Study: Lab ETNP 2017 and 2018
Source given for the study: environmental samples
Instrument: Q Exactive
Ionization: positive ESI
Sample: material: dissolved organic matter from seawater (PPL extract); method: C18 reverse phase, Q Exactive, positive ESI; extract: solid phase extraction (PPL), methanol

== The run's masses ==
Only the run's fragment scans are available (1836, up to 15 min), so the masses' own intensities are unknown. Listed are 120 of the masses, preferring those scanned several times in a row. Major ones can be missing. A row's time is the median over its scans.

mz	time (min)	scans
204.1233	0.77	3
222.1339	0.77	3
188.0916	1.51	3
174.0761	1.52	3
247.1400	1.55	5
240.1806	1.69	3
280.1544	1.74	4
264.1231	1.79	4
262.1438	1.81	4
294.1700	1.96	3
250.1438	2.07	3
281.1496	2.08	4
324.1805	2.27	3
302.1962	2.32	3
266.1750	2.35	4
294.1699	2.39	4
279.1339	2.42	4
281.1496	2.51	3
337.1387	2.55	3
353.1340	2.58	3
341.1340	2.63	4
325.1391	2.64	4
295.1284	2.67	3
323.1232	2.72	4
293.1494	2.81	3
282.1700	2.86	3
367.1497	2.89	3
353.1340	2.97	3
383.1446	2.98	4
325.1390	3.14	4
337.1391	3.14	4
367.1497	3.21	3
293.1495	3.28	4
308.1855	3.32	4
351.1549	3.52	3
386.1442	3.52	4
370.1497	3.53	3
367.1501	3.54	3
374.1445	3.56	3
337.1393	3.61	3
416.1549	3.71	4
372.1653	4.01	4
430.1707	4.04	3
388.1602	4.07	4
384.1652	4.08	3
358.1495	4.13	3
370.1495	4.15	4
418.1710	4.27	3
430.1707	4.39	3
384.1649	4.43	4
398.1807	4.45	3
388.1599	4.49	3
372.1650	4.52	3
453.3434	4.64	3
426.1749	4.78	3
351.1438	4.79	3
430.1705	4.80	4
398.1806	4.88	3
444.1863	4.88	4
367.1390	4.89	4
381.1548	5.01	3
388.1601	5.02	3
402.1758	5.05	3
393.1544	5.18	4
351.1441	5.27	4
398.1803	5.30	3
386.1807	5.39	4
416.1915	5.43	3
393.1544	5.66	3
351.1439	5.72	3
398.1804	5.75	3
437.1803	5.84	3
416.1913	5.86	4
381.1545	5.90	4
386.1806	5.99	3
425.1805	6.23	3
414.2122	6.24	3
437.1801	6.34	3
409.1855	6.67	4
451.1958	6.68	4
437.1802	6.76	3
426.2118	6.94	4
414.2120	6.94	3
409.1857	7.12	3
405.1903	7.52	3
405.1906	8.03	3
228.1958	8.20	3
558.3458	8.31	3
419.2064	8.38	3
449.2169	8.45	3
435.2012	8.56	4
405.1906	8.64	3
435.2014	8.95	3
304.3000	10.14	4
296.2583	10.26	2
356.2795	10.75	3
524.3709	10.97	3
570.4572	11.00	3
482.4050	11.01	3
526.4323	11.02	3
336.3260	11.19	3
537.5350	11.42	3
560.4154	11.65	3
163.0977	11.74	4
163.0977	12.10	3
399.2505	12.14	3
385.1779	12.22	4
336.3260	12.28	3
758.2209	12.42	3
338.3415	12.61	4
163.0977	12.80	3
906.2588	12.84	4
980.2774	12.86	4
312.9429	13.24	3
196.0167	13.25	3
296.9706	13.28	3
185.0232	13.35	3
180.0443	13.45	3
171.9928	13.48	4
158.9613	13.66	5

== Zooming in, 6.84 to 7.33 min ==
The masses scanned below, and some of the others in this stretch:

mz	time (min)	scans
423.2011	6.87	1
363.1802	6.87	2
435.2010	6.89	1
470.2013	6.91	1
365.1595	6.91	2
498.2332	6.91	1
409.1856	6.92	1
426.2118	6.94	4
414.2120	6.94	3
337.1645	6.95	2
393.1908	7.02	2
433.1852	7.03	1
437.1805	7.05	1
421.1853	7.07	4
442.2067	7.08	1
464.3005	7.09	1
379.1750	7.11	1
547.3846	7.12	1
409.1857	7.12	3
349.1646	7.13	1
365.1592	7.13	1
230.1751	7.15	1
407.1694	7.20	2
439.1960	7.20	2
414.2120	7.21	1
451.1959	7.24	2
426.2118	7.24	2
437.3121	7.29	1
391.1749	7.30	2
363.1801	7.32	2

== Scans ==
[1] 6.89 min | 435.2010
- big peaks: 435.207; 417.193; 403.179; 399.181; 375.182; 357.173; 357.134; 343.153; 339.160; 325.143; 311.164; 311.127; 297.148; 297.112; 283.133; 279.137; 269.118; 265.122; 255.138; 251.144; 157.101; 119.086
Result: Best ion formula, uncertain: C23H31O8+.
Peak assignments: m/z 119.086 C9H11+; m/z 157.101 C12H13+; m/z 251.144 C18H19O+ (C5H12O7 lost); m/z 255.138 C17H19O2+ (C6H12O6 lost); m/z 269.118 C17H17O3+ (C6H14O5 lost); m/z 283.133 C18H19O3+ (C5H12O5 lost); m/z 297.148 C19H21O3+ (C4H10O5 lost); m/z 311.164 C20H23O3+ (C3H8O5 lost); m/z 325.143 C20H21O4+; m/z 339.160 C21H23O4+; m/z 357.134 C20H21O6+; m/z 399.181 C23H27O6+ (2 H2O lost)

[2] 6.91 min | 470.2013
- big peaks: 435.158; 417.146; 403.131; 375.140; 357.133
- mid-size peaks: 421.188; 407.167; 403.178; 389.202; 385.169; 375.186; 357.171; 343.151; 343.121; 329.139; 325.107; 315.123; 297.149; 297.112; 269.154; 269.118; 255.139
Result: Likely formula C22H28O10 ([M+NH4]+, ion C22H32NO10+).

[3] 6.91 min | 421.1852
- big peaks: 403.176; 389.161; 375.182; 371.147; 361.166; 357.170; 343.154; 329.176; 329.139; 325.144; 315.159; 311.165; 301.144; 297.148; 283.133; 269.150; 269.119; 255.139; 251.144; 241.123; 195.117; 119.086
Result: Likely formula C22H28O8 ([M+H]+, ion C22H29O8+).
Peak assignments: m/z 119.086 C9H11+; m/z 195.117 C15H15+; m/z 241.123 C16H17O2+ (C6H12O6 lost); m/z 251.144 C18H19O+ (C4H10O7 lost); m/z 283.133 C18H19O3+ (C4H10O5 lost); m/z 297.148 C19H21O3+ (C3H8O5 lost); m/z 301.144 C18H21O4+ (C4H8O4 lost); m/z 311.165 C20H23O3+ (C2H6O5 lost); m/z 315.159 C19H23O4+ (C3H6O4 lost); m/z 325.144 C20H21O4+; m/z 329.139 C19H21O5+ (C3H8O3 lost); m/z 329.176 C20H25O4+ (C2H4O4 lost); m/z 343.154 C20H23O5+ (C2H6O3 lost); m/z 357.170 C21H25O5+ (CH2O2 + H2O lost); m/z 361.166 C20H25O6+ (C2H4O2 lost); m/z 389.161 C21H25O7+ (CH4O lost); m/z 403.176 C22H27O7+ (H2O lost)

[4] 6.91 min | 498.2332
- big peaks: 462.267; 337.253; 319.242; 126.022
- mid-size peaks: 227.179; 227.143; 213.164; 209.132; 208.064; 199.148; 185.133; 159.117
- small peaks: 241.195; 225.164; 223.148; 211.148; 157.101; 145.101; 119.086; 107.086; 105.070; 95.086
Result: Best ion formula, uncertain: C24H36NO10+. This scan alone may not settle the call. Some main peaks are unassigned, so the spectrum may be mixed.

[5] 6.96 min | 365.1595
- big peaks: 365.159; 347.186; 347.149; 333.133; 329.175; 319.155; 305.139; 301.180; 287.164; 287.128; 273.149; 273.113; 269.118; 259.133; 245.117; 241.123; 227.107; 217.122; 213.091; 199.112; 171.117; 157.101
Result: Ion formula C19H25O7+; adduct and structure open.
Peak assignments: m/z 157.101 C12H13+; m/z 171.117 C13H15+ (C6H10O7 lost); m/z 199.112 C14H15O+ (C5H10O6 lost); m/z 213.091 C14H13O2+ (C5H12O5 lost); m/z 217.122 C14H17O2+ (C5H8O5 lost); m/z 227.107 C15H15O2+ (C4H10O5 lost); m/z 241.123 C16H17O2+ (C3H8O5 lost); m/z 245.117 C15H17O3+ (C4H8O4 lost); m/z 259.133 C16H19O3+ (C3H6O4 lost); m/z 269.118 C17H17O3+; m/z 273.113 C16H17O4+ (C3H8O3 lost); m/z 273.149 C17H21O3+ (C2H4O4 lost); m/z 287.128 C17H19O4+ (C2H6O3 lost); m/z 287.164 C18H23O3+ (CH2O4 lost); m/z 305.139 C17H21O5+ (C2H4O2 lost); m/z 319.155 C18H23O5+ (CH2O2 lost); m/z 333.133 C18H21O6+ (CH4O lost); m/z 347.149 C19H23O6+ (H2O lost); m/z 365.159 C19H25O7+ (precursor)

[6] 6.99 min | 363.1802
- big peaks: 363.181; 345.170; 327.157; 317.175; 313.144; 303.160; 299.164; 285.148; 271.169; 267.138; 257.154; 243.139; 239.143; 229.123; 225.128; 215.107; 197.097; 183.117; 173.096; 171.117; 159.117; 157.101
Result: Ion formula C20H27O6+; adduct and structure open.
Peak assignments: m/z 157.101 C12H13+; m/z 159.117 C12H15+; m/z 171.117 C13H15+ (C7H12O6 lost); m/z 173.096 C12H13O+ (C8H14O5 lost); m/z 183.117 C14H15+ (C6H12O6 lost); m/z 197.097 C14H13O+ (C6H14O5 lost); m/z 215.107 C14H15O2+ (C6H12O4 lost); m/z 225.128 C16H17O+ (C4H10O5 lost); m/z 229.123 C15H17O2+ (C5H10O4 lost); m/z 239.143 C17H19O+ (C3H8O5 lost); m/z 243.139 C16H19O2+ (C4H8O4 lost); m/z 257.154 C17H21O2+ (C3H6O4 lost); m/z 267.138 C18H19O2+; m/z 271.169 C18H23O2+ (C2H4O4 lost); m/z 285.148 C18H21O3+ (C2H6O3 lost); m/z 299.164 C19H23O3+ (CH2O2 + H2O lost); m/z 303.160 C18H23O4+ (C2H4O2 lost); m/z 313.144 C19H21O4+; m/z 317.175 C19H25O4+ (CH2O2 lost); m/z 345.170 C20H25O5+ (H2O lost); m/z 363.181 C20H27O6+ (precursor)

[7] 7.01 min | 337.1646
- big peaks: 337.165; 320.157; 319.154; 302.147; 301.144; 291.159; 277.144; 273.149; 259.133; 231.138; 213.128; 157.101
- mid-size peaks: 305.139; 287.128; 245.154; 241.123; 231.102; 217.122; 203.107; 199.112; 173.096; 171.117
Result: Likely formula C18H24O6 ([M+H]+, ion C18H25O6+).
Peak assignments: m/z 157.101 C12H13+ (C6H12O6 lost); m/z 171.117 C13H15+ (C5H10O6 lost); m/z 173.096 C12H13O+ (C6H12O5 lost); m/z 199.112 C14H15O+ (C4H10O5 lost); m/z 203.107 C13H15O2+ (C5H10O4 lost); m/z 213.128 C15H17O+ (C3H8O5 lost); m/z 217.122 C14H17O2+ (C4H8O4 lost); m/z 231.102 C14H15O3+ (C4H10O3 lost); m/z 231.138 C15H19O2+ (C3H6O4 lost); m/z 241.123 C16H17O2+; m/z 245.154 C16H21O2+ (C2H4O4 lost); m/z 259.133 C16H19O3+ (C2H6O3 lost); m/z 273.149 C17H21O3+ (CH2O2 + H2O lost); m/z 277.144 C16H21O4+ (C2H4O2 lost); m/z 287.128 C17H19O4+; m/z 291.159 C17H23O4+ (CH2O2 lost); m/z 301.144 C18H21O4+ (2 H2O lost); m/z 305.139 C17H21O5+ (CH4O lost); m/z 319.154 C18H23O5+ (H2O lost); m/z 337.165 C18H25O6+ (precursor)

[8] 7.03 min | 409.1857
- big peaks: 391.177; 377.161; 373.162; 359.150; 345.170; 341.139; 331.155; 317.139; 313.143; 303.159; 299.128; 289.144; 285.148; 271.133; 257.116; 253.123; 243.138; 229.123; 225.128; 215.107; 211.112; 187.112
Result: Ion formula C21H29O8+; adduct and structure open.
Peak assignments: m/z 187.112 C13H15O+; m/z 211.112 C15H15O+ (C6H14O7 lost); m/z 215.107 C14H15O2+ (C7H14O6 lost); m/z 225.128 C16H17O+ (C5H12O7 lost); m/z 229.123 C15H17O2+ (C6H12O6 lost); m/z 243.138 C16H19O2+ (C5H10O6 lost); m/z 257.116 C16H17O3+ (C5H12O5 lost); m/z 271.133 C17H19O3+ (C4H10O5 lost); m/z 285.148 C18H21O3+ (C3H8O5 lost); m/z 289.144 C17H21O4+ (C4H8O4 lost); m/z 299.128 C18H19O4+; m/z 303.159 C18H23O4+ (C3H6O4 lost); m/z 313.143 C19H21O4+; m/z 317.139 C18H21O5+ (C3H8O3 lost); m/z 331.155 C19H23O5+ (C2H6O3 lost); m/z 341.139 C20H21O5+; m/z 345.170 C20H25O5+ (CH2O2 + H2O lost); m/z 359.150 C20H23O6+; m/z 391.177 C21H27O7+ (H2O lost)

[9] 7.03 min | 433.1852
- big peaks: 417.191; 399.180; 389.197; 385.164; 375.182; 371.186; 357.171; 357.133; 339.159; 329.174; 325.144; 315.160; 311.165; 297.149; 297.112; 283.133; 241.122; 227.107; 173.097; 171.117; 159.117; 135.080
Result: Best ion formula, uncertain: C23H29O8+.
Peak assignments: m/z 135.080 C9H11O+; m/z 159.117 C12H15+; m/z 171.117 C13H15+; m/z 173.097 C12H13O+; m/z 227.107 C15H15O2+; m/z 241.122 C16H17O2+ (C7H12O6 lost); m/z 283.133 C18H19O3+ (C5H10O5 lost); m/z 297.112 C18H17O4+ (C5H12O4 lost); m/z 297.149 C19H21O3+ (C4H8O5 lost); m/z 311.165 C20H23O3+ (C3H6O5 lost); m/z 315.160 C19H23O4+ (C4H6O4 lost); m/z 325.144 C20H21O4+ (C3H8O4 lost); m/z 329.174 C20H25O4+ (C3H4O4 lost); m/z 339.159 C21H23O4+ (C2H6O4 lost); m/z 357.133 C20H21O6+ (C3H8O2 lost); m/z 357.171 C21H25O5+ (C2H4O3 lost); m/z 371.186 C22H27O5+ (CH2O3 lost); m/z 385.164 C22H25O6+ (CH4O2 lost); m/z 389.197 C22H29O6+ (CO2 lost)

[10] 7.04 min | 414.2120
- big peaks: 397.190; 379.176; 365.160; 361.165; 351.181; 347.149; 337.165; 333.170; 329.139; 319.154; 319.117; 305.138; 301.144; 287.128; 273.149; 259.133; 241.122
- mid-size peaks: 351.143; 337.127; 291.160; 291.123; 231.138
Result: Likely formula C20H28O8 ([M+NH4]+, ion C20H32NO8+).
Peak assignments: m/z 231.138 C15H19O2+ (C5H13NO6 lost); m/z 273.149 C17H21O3+; m/z 287.128 C17H19O4+; m/z 291.160 C17H23O4+ (C3H9NO4 lost); m/z 301.144 C18H21O4+; m/z 305.138 C17H21O5+; m/z 319.117 C17H19O6+; m/z 319.154 C18H23O5+; m/z 329.139 C19H21O5+; m/z 333.170 C19H25O5+; m/z 337.165 C18H25O6+ (C2H7NO2 lost); m/z 347.149 C19H23O6+; m/z 351.143 C18H23O7+; m/z 351.181 C19H27O6+ (CH5NO2 lost); m/z 361.165 C20H25O6+ (2 H2O + NH3 lost); m/z 365.160 C19H25O7+; m/z 379.176 C20H27O7+ (H2O + NH3 lost)

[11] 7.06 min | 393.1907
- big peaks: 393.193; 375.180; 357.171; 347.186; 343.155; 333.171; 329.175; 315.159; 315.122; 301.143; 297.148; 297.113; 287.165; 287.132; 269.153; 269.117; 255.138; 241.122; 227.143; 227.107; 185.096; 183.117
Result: Likely formula C21H28O7 ([M+H]+, ion C21H29O7+).
Peak assignments: m/z 183.117 C14H15+; m/z 185.096 C13H13O+; m/z 227.107 C15H15O2+ (C6H14O5 lost); m/z 227.143 C16H19O+ (C5H10O6 lost); m/z 241.122 C16H17O2+ (C5H12O5 lost); m/z 255.138 C17H19O2+ (C4H10O5 lost); m/z 269.153 C18H21O2+ (C3H8O5 lost); m/z 287.165 C18H23O3+ (C3H6O4 lost); m/z 297.113 C18H17O4+; m/z 297.148 C19H21O3+; m/z 301.143 C18H21O4+ (C3H8O3 lost); m/z 315.122 C18H19O5+; m/z 315.159 C19H23O4+ (C2H6O3 lost); m/z 329.175 C20H25O4+ (CH2O2 + H2O lost); m/z 333.171 C19H25O5+ (C2H4O2 lost); m/z 347.186 C20H27O5+ (CH2O2 lost); m/z 357.171 C21H25O5+ (2 H2O lost); m/z 375.180 C21H27O6+ (H2O lost); m/z 393.193 C21H29O7+ (precursor)

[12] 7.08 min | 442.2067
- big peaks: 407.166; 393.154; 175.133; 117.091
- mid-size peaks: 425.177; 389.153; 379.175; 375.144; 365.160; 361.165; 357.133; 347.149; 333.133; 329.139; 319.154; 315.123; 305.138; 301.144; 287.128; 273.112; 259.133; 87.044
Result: Likely formula C21H28O9 ([M+NH4]+, ion C21H32NO9+).
Peak assignments: m/z 87.044 C4H7O2+; m/z 117.091 C6H13O2+; m/z 175.133 C9H19O3+; m/z 259.133 C16H19O3+ (C5H13NO6 lost); m/z 301.144 C18H21O4+; m/z 305.138 C17H21O5+ (C4H11NO4 lost); m/z 315.123 C18H19O5+; m/z 319.154 C18H23O5+ (C3H9NO4 lost); m/z 329.139 C19H21O5+; m/z 333.133 C18H21O6+; m/z 347.149 C19H23O6+; m/z 357.133 C20H21O6+; m/z 361.165 C20H25O6+; m/z 365.160 C19H25O7+ (C2H7NO2 lost); m/z 375.144 C20H23O7+; m/z 379.175 C20H27O7+ (CH5NO2 lost); m/z 393.154 C20H25O8+

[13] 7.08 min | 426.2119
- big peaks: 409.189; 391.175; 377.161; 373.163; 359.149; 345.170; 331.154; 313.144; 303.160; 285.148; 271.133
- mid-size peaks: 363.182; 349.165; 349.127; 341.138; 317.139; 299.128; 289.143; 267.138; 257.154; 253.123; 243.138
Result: Likely formula C21H28O8 ([M+NH4]+, ion C21H32NO8+).
Peak assignments: m/z 243.138 C16H19O2+ (C5H13NO6 lost); m/z 257.154 C17H21O2+ (C4H11NO6 lost); m/z 267.138 C18H19O2+; m/z 285.148 C18H21O3+; m/z 289.143 C17H21O4+ (C4H11NO4 lost); m/z 299.128 C18H19O4+; m/z 303.160 C18H23O4+ (C3H9NO4 lost); m/z 313.144 C19H21O4+; m/z 317.139 C18H21O5+; m/z 331.154 C19H23O5+; m/z 341.138 C20H21O5+; m/z 345.170 C20H25O5+; m/z 349.165 C19H25O6+ (C2H7NO2 lost); m/z 359.149 C20H23O6+; m/z 391.175 C21H27O7+ (H2O + NH3 lost)

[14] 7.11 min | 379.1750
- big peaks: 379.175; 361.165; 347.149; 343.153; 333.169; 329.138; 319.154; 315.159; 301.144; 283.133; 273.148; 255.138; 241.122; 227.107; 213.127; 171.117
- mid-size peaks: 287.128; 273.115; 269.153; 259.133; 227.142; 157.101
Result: Ion formula C20H27O7+; adduct and structure open.
Peak assignments: m/z 157.101 C12H13+; m/z 171.117 C13H15+; m/z 213.127 C15H17O+ (C5H10O6 lost); m/z 227.107 C15H15O2+ (C5H12O5 lost); m/z 241.122 C16H17O2+ (C4H10O5 lost); m/z 255.138 C17H19O2+ (C3H8O5 lost); m/z 259.133 C16H19O3+ (C4H8O4 lost); m/z 269.153 C18H21O2+ (C2H6O5 lost); m/z 273.148 C17H21O3+ (C3H6O4 lost); m/z 283.133 C18H19O3+; m/z 287.128 C17H19O4+ (C3H8O3 lost); m/z 301.144 C18H21O4+ (C2H6O3 lost); m/z 315.159 C19H23O4+ (CH2O2 + H2O lost); m/z 319.154 C18H23O5+ (C2H4O2 lost); m/z 329.138 C19H21O5+; m/z 333.169 C19H25O5+ (CH2O2 lost); m/z 343.153 C20H23O5+ (2 H2O lost); m/z 347.149 C19H23O6+ (CH4O lost); m/z 361.165 C20H25O6+ (H2O lost); m/z 379.175 C20H27O7+ (precursor)

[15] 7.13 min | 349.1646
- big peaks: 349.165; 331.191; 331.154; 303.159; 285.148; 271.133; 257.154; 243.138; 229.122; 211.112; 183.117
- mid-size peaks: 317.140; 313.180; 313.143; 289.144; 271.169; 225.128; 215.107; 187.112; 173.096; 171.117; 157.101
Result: Ion formula C19H25O6+; adduct and structure open.
Peak assignments: m/z 157.101 C12H13+ (C7H12O6 lost); m/z 171.117 C13H15+ (C6H10O6 lost); m/z 173.096 C12H13O+ (C7H12O5 lost); m/z 183.117 C14H15+ (C5H10O6 lost); m/z 187.112 C13H15O+ (C6H10O5 lost); m/z 211.112 C15H15O+ (C4H10O5 lost); m/z 215.107 C14H15O2+ (C5H10O4 lost); m/z 225.128 C16H17O+ (C3H8O5 lost); m/z 229.122 C15H17O2+ (C4H8O4 lost); m/z 243.138 C16H19O2+ (C3H6O4 lost); m/z 257.154 C17H21O2+ (C2H4O4 lost); m/z 271.133 C17H19O3+ (C2H6O3 lost); m/z 271.169 C18H23O2+ (CH2O4 lost); m/z 285.148 C18H21O3+ (CH2O2 + H2O lost); m/z 289.144 C17H21O4+ (C2H4O2 lost); m/z 303.159 C18H23O4+ (CH2O2 lost); m/z 313.143 C19H21O4+ (2 H2O lost); m/z 331.154 C19H23O5+ (H2O lost); m/z 349.165 C19H25O6+ (precursor)

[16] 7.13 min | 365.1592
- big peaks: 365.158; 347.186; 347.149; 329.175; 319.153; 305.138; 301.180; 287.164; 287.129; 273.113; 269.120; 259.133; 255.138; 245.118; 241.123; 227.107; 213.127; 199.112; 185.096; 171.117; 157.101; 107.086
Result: Ion formula C19H25O7+; adduct and structure open.
Peak assignments: m/z 107.086 C8H11+; m/z 157.101 C12H13+; m/z 171.117 C13H15+ (C6H10O7 lost); m/z 185.096 C13H13O+ (C6H12O6 lost); m/z 199.112 C14H15O+ (C5H10O6 lost); m/z 213.127 C15H17O+ (C4H8O6 lost); m/z 227.107 C15H15O2+ (C4H10O5 lost); m/z 241.123 C16H17O2+ (C3H8O5 lost); m/z 245.118 C15H17O3+ (C4H8O4 lost); m/z 255.138 C17H19O2+ (C2H6O5 lost); m/z 259.133 C16H19O3+ (C3H6O4 lost); m/z 273.113 C16H17O4+ (C3H8O3 lost); m/z 287.129 C17H19O4+ (C2H6O3 lost); m/z 287.164 C18H23O3+ (CH2O4 lost); m/z 305.138 C17H21O5+ (C2H4O2 lost); m/z 319.153 C18H23O5+ (CH2O2 lost); m/z 347.149 C19H23O6+ (H2O lost); m/z 365.158 C19H25O7+ (precursor)

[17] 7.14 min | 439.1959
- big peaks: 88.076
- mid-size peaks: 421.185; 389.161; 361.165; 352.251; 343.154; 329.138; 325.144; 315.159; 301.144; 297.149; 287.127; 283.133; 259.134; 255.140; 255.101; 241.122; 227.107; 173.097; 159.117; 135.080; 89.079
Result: Likely formula C22H30O9 ([M+H]+, ion C22H31O9+).
Peak assignments: m/z 135.080 C9H11O+; m/z 159.117 C12H15+; m/z 173.097 C12H13O+; m/z 227.107 C15H15O2+; m/z 241.122 C16H17O2+ (C6H14O7 lost); m/z 259.134 C16H19O3+ (C6H12O6 lost); m/z 287.127 C17H19O4+ (C5H12O5 lost); m/z 297.149 C19H21O3+; m/z 301.144 C18H21O4+ (C4H10O5 lost); m/z 315.159 C19H23O4+ (C3H8O5 lost); m/z 325.144 C20H21O4+; m/z 329.138 C19H21O5+; m/z 343.154 C20H23O5+; m/z 361.165 C20H25O6+ (C2H6O3 lost); m/z 389.161 C21H25O7+; m/z 421.185 C22H29O8+ (H2O lost)

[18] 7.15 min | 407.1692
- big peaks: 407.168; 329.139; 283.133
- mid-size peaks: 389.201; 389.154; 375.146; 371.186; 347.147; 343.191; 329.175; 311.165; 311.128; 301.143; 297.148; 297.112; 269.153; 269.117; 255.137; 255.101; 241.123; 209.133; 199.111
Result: Likely formula C21H26O8 ([M+H]+, ion C21H27O8+).
Peak assignments: m/z 199.111 C14H15O+; m/z 209.133 C16H17+ (C5H10O8 lost); m/z 241.123 C16H17O2+ (C5H10O6 lost); m/z 255.101 C16H15O3+ (C5H12O5 lost); m/z 255.137 C17H19O2+ (C4H8O6 lost); m/z 269.117 C17H17O3+ (C4H10O5 lost); m/z 283.133 C18H19O3+ (C3H8O5 lost); m/z 297.112 C18H17O4+; m/z 297.148 C19H21O3+ (C2H6O5 lost); m/z 301.143 C18H21O4+ (C3H6O4 lost); m/z 311.128 C19H19O4+; m/z 311.165 C20H23O3+ (CH4O5 lost); m/z 329.139 C19H21O5+ (C2H6O3 lost); m/z 329.175 C20H25O4+ (CH2O4 lost); m/z 407.168 C21H27O8+ (precursor)

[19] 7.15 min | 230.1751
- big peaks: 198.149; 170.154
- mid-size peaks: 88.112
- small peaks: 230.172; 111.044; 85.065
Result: Likely formula C12H23NO3 ([M+H]+, ion C12H24NO3+). Class: Fatty Acyls.
Peak assignments: m/z 85.065 C5H9O+ (C7H15NO2 lost); m/z 88.112 C5H14N+ (C7H10O3 lost); m/z 111.044 C6H7O2+; m/z 170.154 C10H20NO+ (C2H4O2 lost); m/z 198.149 C11H20NO2+ (CH4O lost)

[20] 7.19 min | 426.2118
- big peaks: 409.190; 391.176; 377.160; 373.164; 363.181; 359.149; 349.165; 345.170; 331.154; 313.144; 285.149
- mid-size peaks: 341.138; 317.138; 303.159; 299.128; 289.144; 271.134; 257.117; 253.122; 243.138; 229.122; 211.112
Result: Likely formula C21H28O8 ([M+NH4]+, ion C21H32NO8+).
Peak assignments: m/z 211.112 C15H15O+; m/z 229.122 C15H17O2+ (C6H15NO6 lost); m/z 243.138 C16H19O2+ (C5H13NO6 lost); m/z 285.149 C18H21O3+; m/z 289.144 C17H21O4+ (C4H11NO4 lost); m/z 299.128 C18H19O4+; m/z 303.159 C18H23O4+ (C3H9NO4 lost); m/z 313.144 C19H21O4+; m/z 317.138 C18H21O5+; m/z 331.154 C19H23O5+; m/z 341.138 C20H21O5+; m/z 345.170 C20H25O5+; m/z 349.165 C19H25O6+ (C2H7NO2 lost); m/z 359.149 C20H23O6+; m/z 363.181 C20H27O6+ (CH5NO2 lost); m/z 373.164 C21H25O6+ (2 H2O + NH3 lost); m/z 377.160 C20H25O7+; m/z 391.176 C21H27O7+ (H2O + NH3 lost)

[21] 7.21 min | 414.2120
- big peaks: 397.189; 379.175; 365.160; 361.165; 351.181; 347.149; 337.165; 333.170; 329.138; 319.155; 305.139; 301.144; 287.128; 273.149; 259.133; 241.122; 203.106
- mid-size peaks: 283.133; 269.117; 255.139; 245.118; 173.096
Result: Likely formula C20H28O8 ([M+NH4]+, ion C20H32NO8+).
Peak assignments: m/z 173.096 C12H13O+; m/z 203.106 C13H15O2+; m/z 269.117 C17H17O3+; m/z 273.149 C17H21O3+; m/z 283.133 C18H19O3+; m/z 287.128 C17H19O4+; m/z 301.144 C18H21O4+; m/z 305.139 C17H21O5+; m/z 319.155 C18H23O5+; m/z 329.138 C19H21O5+; m/z 333.170 C19H25O5+; m/z 337.165 C18H25O6+ (C2H7NO2 lost); m/z 347.149 C19H23O6+; m/z 351.181 C19H27O6+ (CH5NO2 lost); m/z 361.165 C20H25O6+ (2 H2O + NH3 lost); m/z 365.160 C19H25O7+; m/z 379.175 C20H27O7+ (H2O + NH3 lost)

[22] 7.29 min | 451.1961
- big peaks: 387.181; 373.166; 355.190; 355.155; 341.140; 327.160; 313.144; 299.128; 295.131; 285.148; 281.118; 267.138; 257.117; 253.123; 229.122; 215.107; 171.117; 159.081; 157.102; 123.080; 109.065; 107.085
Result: Likely formula C23H30O9 ([M+H]+, ion C23H31O9+).
Peak assignments: m/z 107.085 C8H11+; m/z 109.065 C7H9O+; m/z 123.080 C8H11O+; m/z 157.102 C12H13+; m/z 159.081 C11H11O+; m/z 171.117 C13H15+; m/z 215.107 C14H15O2+; m/z 229.122 C15H17O2+; m/z 253.123 C17H17O2+ (C6H14O7 lost); m/z 257.117 C16H17O3+ (C7H14O6 lost); m/z 267.138 C18H19O2+ (C5H12O7 lost); m/z 285.148 C18H21O3+ (C5H10O6 lost); m/z 299.128 C18H19O4+ (C5H12O5 lost); m/z 313.144 C19H21O4+ (C4H10O5 lost); m/z 327.160 C20H23O4+ (C3H8O5 lost); m/z 341.140 C20H21O5+; m/z 355.155 C21H23O5+; m/z 355.190 C22H27O4+ (CH4O5 lost); m/z 373.166 C21H25O6+ (C2H6O3 lost); m/z 387.181 C22H27O6+ (CH2O2 + H2O lost)

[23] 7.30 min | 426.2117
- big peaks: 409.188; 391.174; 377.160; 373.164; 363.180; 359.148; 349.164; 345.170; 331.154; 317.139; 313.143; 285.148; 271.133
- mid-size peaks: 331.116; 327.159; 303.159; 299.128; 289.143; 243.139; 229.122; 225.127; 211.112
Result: Likely formula C21H28O8 ([M+NH4]+, ion C21H32NO8+).
Peak assignments: m/z 211.112 C15H15O+; m/z 225.127 C16H17O+; m/z 229.122 C15H17O2+ (C6H15NO6 lost); m/z 243.139 C16H19O2+ (C5H13NO6 lost); m/z 285.148 C18H21O3+; m/z 289.143 C17H21O4+ (C4H11NO4 lost); m/z 299.128 C18H19O4+; m/z 303.159 C18H23O4+ (C3H9NO4 lost); m/z 313.143 C19H21O4+; m/z 317.139 C18H21O5+; m/z 327.159 C20H23O4+; m/z 331.154 C19H23O5+; m/z 345.170 C20H25O5+; m/z 349.164 C19H25O6+ (C2H7NO2 lost); m/z 359.148 C20H23O6+; m/z 363.180 C20H27O6+ (CH5NO2 lost); m/z 373.164 C21H25O6+ (2 H2O + NH3 lost); m/z 377.160 C20H25O7+; m/z 391.174 C21H27O7+ (H2O + NH3 lost)

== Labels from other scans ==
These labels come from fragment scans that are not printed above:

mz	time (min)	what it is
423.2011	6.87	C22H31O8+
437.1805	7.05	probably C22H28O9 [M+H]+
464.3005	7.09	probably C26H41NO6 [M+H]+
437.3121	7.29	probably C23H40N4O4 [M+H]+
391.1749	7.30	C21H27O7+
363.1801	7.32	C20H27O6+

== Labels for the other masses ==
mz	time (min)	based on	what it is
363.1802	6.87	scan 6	C20H27O6+
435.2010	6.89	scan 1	tentatively C23H31O8+
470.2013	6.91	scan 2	probably C22H28O10 [M+NH4]+
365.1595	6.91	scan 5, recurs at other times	C19H25O7+ (perhaps background, or a peak's tail)
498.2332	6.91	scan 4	tentatively C24H36NO10+ (the spectrum may be mixed)
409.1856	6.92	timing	probably [M+H]+ of the molecule that gives 426.2118 (C21H28O8)
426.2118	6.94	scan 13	probably C21H28O8 [M+NH4]+
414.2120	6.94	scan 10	probably C20H28O8 [M+NH4]+
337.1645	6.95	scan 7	probably C18H24O6 [M+H]+
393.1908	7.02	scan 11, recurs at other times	probably C21H28O7 [M+H]+ (perhaps background, or a peak's tail)
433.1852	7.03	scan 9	tentatively C23H29O8+
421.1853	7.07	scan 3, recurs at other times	probably C22H28O8 [M+H]+ (perhaps background, or a peak's tail)
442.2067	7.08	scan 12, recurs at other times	probably C21H28O9 [M+NH4]+ (perhaps background, or a peak's tail)
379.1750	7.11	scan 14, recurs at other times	C20H27O7+ (perhaps background, or a peak's tail)
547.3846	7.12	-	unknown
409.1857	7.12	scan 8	C21H29O8+
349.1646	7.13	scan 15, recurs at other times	C19H25O6+ (perhaps background, or a peak's tail)
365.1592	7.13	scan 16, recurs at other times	C19H25O7+ (perhaps background, or a peak's tail)
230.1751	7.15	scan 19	probably C12H23NO3 [M+H]+
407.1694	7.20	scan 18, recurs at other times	probably C21H26O8 [M+H]+ (perhaps background, or a peak's tail)
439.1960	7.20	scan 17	probably C22H30O9 [M+H]+
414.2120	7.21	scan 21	probably C20H28O8 [M+NH4]+
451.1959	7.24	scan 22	probably C23H30O9 [M+H]+
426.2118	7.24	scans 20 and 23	probably C21H28O8 [M+NH4]+

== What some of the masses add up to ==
- At 6.94 min, 2 masses probably come from one molecule, C21H28O8: 426.2118 [M+NH4]+ and 409.1856 [M+H]+.